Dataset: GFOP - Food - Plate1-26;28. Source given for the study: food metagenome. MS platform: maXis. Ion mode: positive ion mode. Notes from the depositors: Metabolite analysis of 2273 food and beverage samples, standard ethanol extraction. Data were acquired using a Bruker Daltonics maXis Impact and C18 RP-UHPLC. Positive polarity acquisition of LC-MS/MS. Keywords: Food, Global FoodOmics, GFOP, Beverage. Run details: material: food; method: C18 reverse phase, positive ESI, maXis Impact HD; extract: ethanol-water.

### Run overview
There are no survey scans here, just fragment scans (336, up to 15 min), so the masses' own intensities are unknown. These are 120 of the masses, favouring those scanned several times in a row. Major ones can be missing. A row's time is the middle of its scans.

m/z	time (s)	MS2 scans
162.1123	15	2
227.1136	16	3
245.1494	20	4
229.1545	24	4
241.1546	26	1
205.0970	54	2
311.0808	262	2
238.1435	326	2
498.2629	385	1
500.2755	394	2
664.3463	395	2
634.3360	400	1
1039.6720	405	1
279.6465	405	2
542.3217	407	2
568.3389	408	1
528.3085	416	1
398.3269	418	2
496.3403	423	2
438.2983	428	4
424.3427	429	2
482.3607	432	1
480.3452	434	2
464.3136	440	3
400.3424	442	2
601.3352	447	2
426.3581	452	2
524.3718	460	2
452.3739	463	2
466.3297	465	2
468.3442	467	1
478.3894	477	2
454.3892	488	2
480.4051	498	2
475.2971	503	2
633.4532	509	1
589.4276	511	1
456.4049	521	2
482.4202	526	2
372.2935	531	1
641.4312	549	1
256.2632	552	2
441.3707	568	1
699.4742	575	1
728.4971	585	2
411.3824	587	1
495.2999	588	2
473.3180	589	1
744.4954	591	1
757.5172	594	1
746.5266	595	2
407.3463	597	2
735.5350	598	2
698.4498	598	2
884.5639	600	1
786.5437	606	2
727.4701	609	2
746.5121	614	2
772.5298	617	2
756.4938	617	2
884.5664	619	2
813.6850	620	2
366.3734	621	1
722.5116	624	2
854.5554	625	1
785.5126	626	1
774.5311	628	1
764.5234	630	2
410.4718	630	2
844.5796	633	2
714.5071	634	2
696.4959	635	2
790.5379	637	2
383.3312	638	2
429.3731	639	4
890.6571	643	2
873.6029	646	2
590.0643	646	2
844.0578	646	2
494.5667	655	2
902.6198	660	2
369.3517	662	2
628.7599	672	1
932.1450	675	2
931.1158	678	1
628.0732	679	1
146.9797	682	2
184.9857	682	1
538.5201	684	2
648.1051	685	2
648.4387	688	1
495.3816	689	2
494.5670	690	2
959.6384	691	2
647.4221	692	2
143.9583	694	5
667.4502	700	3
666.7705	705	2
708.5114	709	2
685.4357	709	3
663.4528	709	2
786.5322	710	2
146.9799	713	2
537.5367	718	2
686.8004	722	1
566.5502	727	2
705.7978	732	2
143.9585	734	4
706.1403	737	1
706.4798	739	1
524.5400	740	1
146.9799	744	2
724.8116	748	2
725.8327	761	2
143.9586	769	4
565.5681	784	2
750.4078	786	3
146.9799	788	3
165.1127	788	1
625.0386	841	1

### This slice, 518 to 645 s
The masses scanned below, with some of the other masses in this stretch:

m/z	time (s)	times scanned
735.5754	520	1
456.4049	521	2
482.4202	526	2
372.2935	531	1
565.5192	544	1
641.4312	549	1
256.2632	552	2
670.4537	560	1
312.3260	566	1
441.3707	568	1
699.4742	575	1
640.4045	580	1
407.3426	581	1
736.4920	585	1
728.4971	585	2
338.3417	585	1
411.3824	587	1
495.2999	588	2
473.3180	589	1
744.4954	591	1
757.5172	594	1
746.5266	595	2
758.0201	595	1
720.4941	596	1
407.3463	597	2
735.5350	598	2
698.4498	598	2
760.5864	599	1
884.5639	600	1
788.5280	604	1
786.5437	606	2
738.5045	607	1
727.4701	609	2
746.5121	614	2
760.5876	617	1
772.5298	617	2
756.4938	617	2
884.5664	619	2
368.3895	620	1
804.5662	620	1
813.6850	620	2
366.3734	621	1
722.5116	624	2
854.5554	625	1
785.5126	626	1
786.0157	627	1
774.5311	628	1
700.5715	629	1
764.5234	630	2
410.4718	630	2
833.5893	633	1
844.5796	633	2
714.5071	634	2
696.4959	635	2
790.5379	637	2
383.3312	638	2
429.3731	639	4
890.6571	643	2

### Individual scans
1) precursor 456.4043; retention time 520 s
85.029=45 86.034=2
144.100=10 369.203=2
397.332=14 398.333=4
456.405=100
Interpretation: Ion formula C27H54NO4+; adduct and structure open. Estimated probability 1.00.
Peaks:
- 456.405: C27H54NO4+ (precursor)
- 397.332: C24H45O4+ (C3H9N lost)
- 85.029: C4H5O2+

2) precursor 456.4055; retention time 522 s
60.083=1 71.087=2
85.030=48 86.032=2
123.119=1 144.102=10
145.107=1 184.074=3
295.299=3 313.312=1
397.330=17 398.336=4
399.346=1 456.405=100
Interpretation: acylcarnitine; CAR 20:0; C27H53NO4; [M+H]+.
Peaks:
- 456.405: C27H54NO4+ (precursor)
- 397.330: C24H45O4+ (C3H9N lost)
- 295.299: C20H39O+ (C7H15NO3 lost)
- 144.102: C7H14NO2+

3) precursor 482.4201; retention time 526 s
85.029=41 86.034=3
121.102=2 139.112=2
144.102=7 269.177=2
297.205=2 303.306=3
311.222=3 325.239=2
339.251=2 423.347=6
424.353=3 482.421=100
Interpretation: CAR 22:1, C29H55NO4, [M+H]+; acylcarnitine by its class-specific fragments. Double-bond position and branching are not determined.
Peaks:
- 482.421: C29H56NO4+ (precursor)
- 423.347: C26H47O4+ (C3H9N lost)
- 325.239: C19H33O4+ (C10H23N lost)
- 311.222: C18H31O4+ (C11H25N lost)
- 297.205: C17H29O4+ (C12H27N lost)
- 144.102: C7H14NO2+
- 139.112: C9H15O+
- 121.102: C9H13+
- 85.029: C4H5O2+

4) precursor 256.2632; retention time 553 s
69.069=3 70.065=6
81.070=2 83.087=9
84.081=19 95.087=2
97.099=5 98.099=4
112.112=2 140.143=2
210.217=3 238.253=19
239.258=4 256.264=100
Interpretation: Ion C16H34NO+, likely [M+H]+ of C16H33NO; structure open. Estimated probability 0.99.
Peaks:
- 256.264: C16H34NO+ (precursor)
- 238.253: C16H32N+ (H2O lost)
- 140.143: C9H18N+ (C7H16O lost)
- 112.112: C7H14N+ (C9H20O lost)
- 84.081: C5H10N+ (C11H24O lost)
- 81.070: C6H9+
- 70.065: C4H8N+ (C12H26O lost)
- 69.069: C5H9+ (C11H25NO lost)

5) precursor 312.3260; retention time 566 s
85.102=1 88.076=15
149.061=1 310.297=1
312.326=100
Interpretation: Ion formula C20H42NO+; adduct and structure open. Estimated probability 0.99.
Ranked candidates for C20H41NO [M+H]+:
- 4-hexadecylmorpholine, CCCCCCCCCCCCCCCCN1CCOCC1: 0.14
- none of these: 0.86
Peaks:
- 312.326: C20H42NO+ (precursor)
- 88.076: C4H10NO+

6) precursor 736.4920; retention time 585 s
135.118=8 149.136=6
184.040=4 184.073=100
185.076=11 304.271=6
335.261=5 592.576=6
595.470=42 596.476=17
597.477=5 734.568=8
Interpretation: Ion formula C41H71NO8P+; adduct and structure open. Estimated probability 1.00.
Peaks:
- 184.073: C5H15NO4P+
- 184.040: C11H6NO2+

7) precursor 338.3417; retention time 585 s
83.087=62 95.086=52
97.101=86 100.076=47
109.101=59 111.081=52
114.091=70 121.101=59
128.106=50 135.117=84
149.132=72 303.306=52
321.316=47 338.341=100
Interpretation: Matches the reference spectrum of FA 22:1 amide: C22H43NO, ion [M+H]+. Double-bond position and branching are not determined.
Peaks:
- 338.341: C22H44NO+ (precursor)
- 321.316: C22H41O+ (NH3 lost)
- 303.306: C22H39+ (H2O + NH3 lost)
- 149.132: C11H17+
- 135.117: C10H15+
- 128.106: C7H14NO+
- 121.101: C9H13+
- 114.091: C6H12NO+
- 111.081: C7H11O+
- 109.101: C8H13+
- 100.076: C5H10NO+
- 97.101: C7H13+
- 95.086: C7H11+

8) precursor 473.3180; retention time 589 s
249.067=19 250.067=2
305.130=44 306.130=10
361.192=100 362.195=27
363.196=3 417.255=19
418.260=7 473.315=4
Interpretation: Ion C29H46O3P+, likely [M+H]+ of C29H45O3P; structure open. Estimated probability 0.94.
Ranked candidates for C29H45O3P [M+H]+:
- CC(C)(C)c1ccc(OP(C)(=O)Oc2ccc(C(C)(C)C)cc2C(C)(C)C)c(C(C)(C)C)c1: 0.25
- bis(2,4-ditert-butylphenyl) methyl phosphite, COP(Oc1ccc(C(C)(C)C)cc1C(C)(C)C)Oc1ccc(C(C)(C)C)cc1C(C)(C)C: 0.14
- Cc1cc(C(C)(C)C)c(OP(O)Oc2ccc(C(C)(C)C)cc2C(C)(C)C)c(C(C)(C)C)c1: 0.11
- none of these: 0.50
Peaks:
- 473.315: C29H46O3P+ (precursor)
- 417.255: C25H38O3P+ (C4H8 lost)
- 361.192: C21H30O3P+ (C8H16 lost)
- 305.130: C17H22O3P+ (C12H24 lost)
- 249.067: C13H14O3P+

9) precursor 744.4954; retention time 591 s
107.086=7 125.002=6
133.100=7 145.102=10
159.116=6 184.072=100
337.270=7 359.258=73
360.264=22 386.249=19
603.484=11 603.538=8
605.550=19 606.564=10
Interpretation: Best ion formula, uncertain: C43H71NO7P+. Estimated probability 0.86.
Peaks:
- 605.550: C42H71NO+•
- 386.249: C27H32NO+
- 359.258: C23H35O3+
- 159.116: C12H15+
- 145.102: C11H13+
- 107.086: C8H11+

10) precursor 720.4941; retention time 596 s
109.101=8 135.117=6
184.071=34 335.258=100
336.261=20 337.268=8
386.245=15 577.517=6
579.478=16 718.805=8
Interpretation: By mass alone: 135.117 C10H15+, 109.101 C8H13+. Ranked ion formulas (unconfirmed): C43H66N3O6+, score 0.09. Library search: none.

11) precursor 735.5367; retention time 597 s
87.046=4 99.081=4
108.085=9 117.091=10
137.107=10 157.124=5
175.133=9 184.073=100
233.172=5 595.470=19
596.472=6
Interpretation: By mass alone: 137.107 C8H13N2+, 117.091 C6H13O2+. No confident formula. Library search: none.

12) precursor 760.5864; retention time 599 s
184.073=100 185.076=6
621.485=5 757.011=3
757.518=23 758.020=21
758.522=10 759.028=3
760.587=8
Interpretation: [M+H]+ of PC 34:1, C42H82NO8P (rule-based lipid annotation).
Peaks:
- 760.587: C42H83NO8P+ (precursor)
- 621.485: C34H70O7P+ (C8H13NO lost)
- 184.073: C5H15NO4P+

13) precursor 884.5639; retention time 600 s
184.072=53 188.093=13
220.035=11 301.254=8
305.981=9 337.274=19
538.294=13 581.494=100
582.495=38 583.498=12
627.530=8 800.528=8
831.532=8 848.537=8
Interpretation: No confident formula. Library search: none.

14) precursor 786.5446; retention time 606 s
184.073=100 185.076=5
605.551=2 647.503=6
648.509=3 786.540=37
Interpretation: Best ion formula, uncertain: C46H77NO7P+. Another ion of the same compound would help confirm this. Estimated probability 0.68.
Peaks:
- 786.540: C46H77NO7P+ (precursor)
- 184.073: C5H15NO4P+

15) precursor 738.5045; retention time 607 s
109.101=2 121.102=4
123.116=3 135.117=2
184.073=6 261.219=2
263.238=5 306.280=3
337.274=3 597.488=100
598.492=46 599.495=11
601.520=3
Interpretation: Ion formula C41H73NO8P+; adduct and structure open. Estimated probability 1.00.
Peaks:
- 597.488: C39H65O4+ (C2H8NO4P lost)
- 263.238: C18H31O+
- 184.073: C5H15NO4P+

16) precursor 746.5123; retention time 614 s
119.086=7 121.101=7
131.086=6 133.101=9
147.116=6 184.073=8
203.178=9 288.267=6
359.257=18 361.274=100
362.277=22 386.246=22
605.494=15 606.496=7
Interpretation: Ion formula C43H73NO7P+; adduct and structure open. Estimated probability 0.95. Class: Glycerophospholipids.
Peaks:
- 605.494: C41H65O3+ (C2H8NO4P lost)
- 386.246: C20H37NO4P+
- 361.274: C23H37O3+
- 359.257: C23H35O3+
- 184.073: C5H15NO4P+
- 133.101: C10H13+
- 131.086: C10H11+
- 121.101: C9H13+
- 119.086: C9H11+

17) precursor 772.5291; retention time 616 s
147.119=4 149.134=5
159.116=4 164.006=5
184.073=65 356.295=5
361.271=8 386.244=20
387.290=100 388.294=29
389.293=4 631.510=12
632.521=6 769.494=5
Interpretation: Ion formula C45H75NO7P+; adduct and structure open. Estimated probability 0.93.
Peaks:
- 631.510: C43H67O3+ (C2H8NO4P lost)
- 387.290: C25H39O3+
- 386.244: C20H37NO4P+
- 356.295: C24H38NO+
- 184.073: C5H15NO4P+
- 159.116: C12H15+

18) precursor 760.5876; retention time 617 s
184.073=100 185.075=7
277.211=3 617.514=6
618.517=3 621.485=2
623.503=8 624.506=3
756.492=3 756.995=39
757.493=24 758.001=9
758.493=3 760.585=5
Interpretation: PC 34:1, C42H82NO8P, [M+H]+; phosphatidylcholine by its class-specific fragments.
Peaks:
- 760.585: C42H83NO8P+ (precursor)
- 617.514: C39H69O5+
- 184.073: C5H15NO4P+

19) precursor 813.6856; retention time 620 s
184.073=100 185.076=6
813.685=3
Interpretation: Ion C47H94N2O6P+, likely [M+H]+ of C47H93N2O6P; structure open. Estimated probability 0.97. Class: Sphingolipids.
Peaks:
- 813.685: C47H94N2O6P+ (precursor)
- 184.073: C5H15NO4P+

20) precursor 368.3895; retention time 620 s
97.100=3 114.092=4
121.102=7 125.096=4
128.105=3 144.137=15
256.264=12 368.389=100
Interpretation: Best ion formula, uncertain: C24H50NO+. Estimated probability 0.62.
Peaks:
- 368.389: C24H50NO+ (precursor)
- 256.264: C16H34NO+ (C8H16 lost)
- 125.096: C8H13O+
- 121.102: C9H13+
- 114.092: C6H12NO+

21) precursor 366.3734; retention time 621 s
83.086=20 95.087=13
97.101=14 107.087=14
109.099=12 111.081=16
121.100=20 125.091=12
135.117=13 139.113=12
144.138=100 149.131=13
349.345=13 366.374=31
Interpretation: Tentatively the lipid FA 24:1 amide (C24H47NO, [M+H]+). Estimated probability 0.52.
Peaks:
- 366.374: C24H48NO+ (precursor)
- 144.138: C8H18NO+
- 135.117: C10H15+
- 111.081: C7H11O+
- 97.101: C7H13+
- 83.086: C6H11+

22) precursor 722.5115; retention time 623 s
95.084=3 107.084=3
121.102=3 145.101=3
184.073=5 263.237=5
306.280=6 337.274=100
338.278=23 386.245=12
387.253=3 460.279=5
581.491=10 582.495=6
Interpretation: Ion formula C41H73NO7P+; adduct and structure open. Estimated probability 0.95.
Peaks:
- 386.245: C20H37NO4P+
- 337.274: C21H37O3+
- 306.280: C20H36NO+
- 263.237: C18H31O+
- 184.073: C5H15NO4P+

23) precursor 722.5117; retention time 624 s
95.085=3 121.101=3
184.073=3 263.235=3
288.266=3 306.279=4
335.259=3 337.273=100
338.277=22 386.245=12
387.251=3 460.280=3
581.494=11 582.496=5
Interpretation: Tentatively the lipid PE O-36:6 (C41H72NO7P, [M+H]+). Estimated probability 0.55.
Peaks:
- 581.494: C39H65O3+ (C2H8NO4P lost)
- 386.245: C20H37NO4P+
- 337.273: C21H37O3+

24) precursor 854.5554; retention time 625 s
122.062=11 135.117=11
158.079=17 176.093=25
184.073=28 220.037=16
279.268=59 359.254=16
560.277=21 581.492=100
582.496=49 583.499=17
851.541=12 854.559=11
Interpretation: By mass alone: 135.117 C10H15+. No confident formula. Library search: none.

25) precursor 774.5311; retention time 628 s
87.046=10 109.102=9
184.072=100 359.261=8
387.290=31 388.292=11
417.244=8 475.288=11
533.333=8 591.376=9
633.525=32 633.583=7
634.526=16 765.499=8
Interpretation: By mass alone: 109.102 C8H13+. No confident formula. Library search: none.

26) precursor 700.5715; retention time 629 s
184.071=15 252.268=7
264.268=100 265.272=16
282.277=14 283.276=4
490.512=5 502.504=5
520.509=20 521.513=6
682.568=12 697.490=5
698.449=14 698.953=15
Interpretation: Fragments are those of a hexosylceramide. Mass fits HexCer 18:1;O2/16:0, C40H77NO8, as [M+H]+.
Peaks:
- 520.509: C34H66NO2+ (C6H12O6 lost)
- 264.268: C18H34N+
- 252.268: C17H34N+

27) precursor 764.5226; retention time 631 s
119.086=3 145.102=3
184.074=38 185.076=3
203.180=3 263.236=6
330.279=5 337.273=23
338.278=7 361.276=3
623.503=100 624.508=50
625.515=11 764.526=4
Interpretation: Ion formula C43H75NO8P+; adduct and structure open. Estimated probability 1.00.
Peaks:
- 764.526: C43H75NO8P+ (precursor)
- 623.503: C41H67O4+ (C2H8NO4P lost)
- 337.273: C21H37O3+
- 330.279: C22H36NO+
- 184.074: C5H15NO4P+

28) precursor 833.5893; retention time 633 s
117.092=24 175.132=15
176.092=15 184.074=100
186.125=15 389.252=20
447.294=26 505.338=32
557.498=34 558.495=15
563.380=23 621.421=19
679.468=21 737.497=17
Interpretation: By mass alone: 117.092 C6H13O2+. No confident formula. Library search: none.

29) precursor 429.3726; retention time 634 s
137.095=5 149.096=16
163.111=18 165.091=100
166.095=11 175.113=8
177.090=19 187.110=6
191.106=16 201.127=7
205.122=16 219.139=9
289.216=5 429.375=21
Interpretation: Ion formula C29H49O2+; adduct and structure open. Estimated probability 0.96.
Peaks:
- 429.375: C29H49O2+ (precursor)
- 289.216: C19H29O2+ (C10H20 lost)
- 219.139: C14H19O2+
- 205.122: C13H17O2+
- 201.127: C14H17O+
- 191.106: C12H15O2+
- 177.090: C11H13O2+
- 175.113: C12H15O+
- 165.091: C10H13O2+
- 163.111: C11H15O+
- 149.096: C10H13O+

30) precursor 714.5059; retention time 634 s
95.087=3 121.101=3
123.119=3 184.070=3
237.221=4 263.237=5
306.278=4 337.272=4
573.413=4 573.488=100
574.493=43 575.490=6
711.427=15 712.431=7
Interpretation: PE 34:3, C39H72NO8P, [M+H]+; phosphatidylethanolamine by its class-specific fragments.
Peaks:
- 573.488: C37H65O4+ (C2H8NO4P lost)
- 306.278: C20H36NO+
- 263.237: C18H31O+

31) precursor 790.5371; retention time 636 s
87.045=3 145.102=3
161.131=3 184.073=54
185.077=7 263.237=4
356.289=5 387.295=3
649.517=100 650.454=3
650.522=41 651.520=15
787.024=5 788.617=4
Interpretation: Ion formula C45H77NO8P+; adduct and structure open.

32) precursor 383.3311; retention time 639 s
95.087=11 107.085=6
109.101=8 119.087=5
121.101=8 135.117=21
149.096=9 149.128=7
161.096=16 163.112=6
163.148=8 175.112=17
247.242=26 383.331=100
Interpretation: [M+H]+ of C27H42O; best candidate, uncertain: CC(C)CCCC(C)C1CCC2C3=CC=C4CC(=O)CCC4(C)C3CCC21C. Estimated probability 0.65.
Ranked candidates for C27H42O [M+H]+:
- CC(C)CCCC(C)C1CCC2C3=CC=C4CC(=O)CCC4(C)C3CCC21C: 0.65
- 3,5-cholestadien-7-one, CC(C)CCCC(C)C1CCC2C3C(=O)C=C4C=CCCC4(C)C3CCC12C: 0.10
- none of these: 0.25
Peaks:
- 383.331: C27H43O+ (precursor)
- 247.242: C18H31+ (C9H12O lost)
- 175.112: C12H15O+
- 163.148: C12H19+
- 163.112: C11H15O+
- 161.096: C11H13O+
- 149.096: C10H13O+
- 135.117: C10H15+
- 121.101: C9H13+
- 119.087: C9H11+
- 109.101: C8H13+
- 107.085: C8H11+
- 95.087: C7H11+

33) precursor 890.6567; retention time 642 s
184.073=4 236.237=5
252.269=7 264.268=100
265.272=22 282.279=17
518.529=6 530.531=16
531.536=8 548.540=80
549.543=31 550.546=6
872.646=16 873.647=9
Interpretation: Ion C48H92NO13+, likely [M+H]+ of C48H91NO13; structure open. Estimated probability 0.99.
Peaks:
- 872.646: C48H90NO12+ (H2O lost)
- 548.540: C36H70NO2+
- 530.531: C36H68NO+
- 518.529: C35H68NO+
- 282.279: C18H36NO+
- 264.268: C18H34N+
- 252.269: C17H34N+
- 236.237: C16H30N+

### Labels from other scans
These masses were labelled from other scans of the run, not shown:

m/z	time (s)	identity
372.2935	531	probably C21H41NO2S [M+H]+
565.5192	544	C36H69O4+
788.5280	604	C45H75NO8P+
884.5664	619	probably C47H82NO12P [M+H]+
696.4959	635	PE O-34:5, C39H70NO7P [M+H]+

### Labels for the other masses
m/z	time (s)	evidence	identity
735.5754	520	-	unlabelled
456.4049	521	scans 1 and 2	CAR 20:0, C27H53NO4 [M+H]+
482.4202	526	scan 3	CAR 22:1, C29H55NO4 [M+H]+
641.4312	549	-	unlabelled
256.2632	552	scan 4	probably C16H33NO [M+H]+
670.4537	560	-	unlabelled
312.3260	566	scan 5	C20H42NO+
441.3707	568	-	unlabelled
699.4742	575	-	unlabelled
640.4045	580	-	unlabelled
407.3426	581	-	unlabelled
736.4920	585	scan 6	C41H71NO8P+
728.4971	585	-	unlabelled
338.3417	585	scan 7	putatively FA 22:1 amide, C22H43NO [M+H]+, usually a lab contaminant
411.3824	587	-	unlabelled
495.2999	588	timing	probably [M+Na]+ of the molecule that gives 473.3180 (C29H45O3P)
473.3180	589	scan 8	probably C29H45O3P [M+H]+
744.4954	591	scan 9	tentatively C43H71NO7P+
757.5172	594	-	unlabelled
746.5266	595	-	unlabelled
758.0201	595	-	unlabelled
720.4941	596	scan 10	unlabelled
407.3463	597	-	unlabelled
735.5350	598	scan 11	unlabelled
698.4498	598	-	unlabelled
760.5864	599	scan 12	PC 34:1, C42H82NO8P [M+H]+
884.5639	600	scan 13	unlabelled
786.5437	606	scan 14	tentatively C46H77NO7P+
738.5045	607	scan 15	C41H73NO8P+
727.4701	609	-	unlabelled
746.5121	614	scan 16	C43H73NO7P+
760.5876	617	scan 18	PC 34:1, C42H82NO8P [M+H]+
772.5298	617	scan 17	C45H75NO7P+
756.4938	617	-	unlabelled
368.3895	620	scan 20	tentatively C24H50NO+
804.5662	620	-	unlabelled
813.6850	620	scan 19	probably C47H93N2O6P [M+H]+
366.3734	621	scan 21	tentatively FA 24:1 amide, C24H47NO [M+H]+, usually a lab contaminant
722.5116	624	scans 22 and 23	tentatively PE O-36:6, C41H72NO7P [M+H]+
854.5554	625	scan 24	unlabelled
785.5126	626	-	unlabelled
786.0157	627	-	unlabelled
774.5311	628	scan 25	unlabelled
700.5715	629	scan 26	HexCer 18:1;O2/16:0, C40H77NO8 [M+H]+
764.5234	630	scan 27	C43H75NO8P+
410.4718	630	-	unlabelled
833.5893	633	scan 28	unlabelled
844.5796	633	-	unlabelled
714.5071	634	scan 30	PE 34:3, C39H72NO8P [M+H]+
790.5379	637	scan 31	probably C45H77NO8P+
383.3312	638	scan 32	tentatively CC(C)CCCC(C)C1CCC2C3=CC=C4CC(=O)CCC4(C)C3CCC21C, C27H42O [M+H]+
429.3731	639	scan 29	C29H49O2+
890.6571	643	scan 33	probably C48H91NO13 [M+H]+

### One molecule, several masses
- At 589 s, 2 masses probably come from one molecule, C29H45O3P: 473.3180 [M+H]+ and 495.2999 [M+Na]+.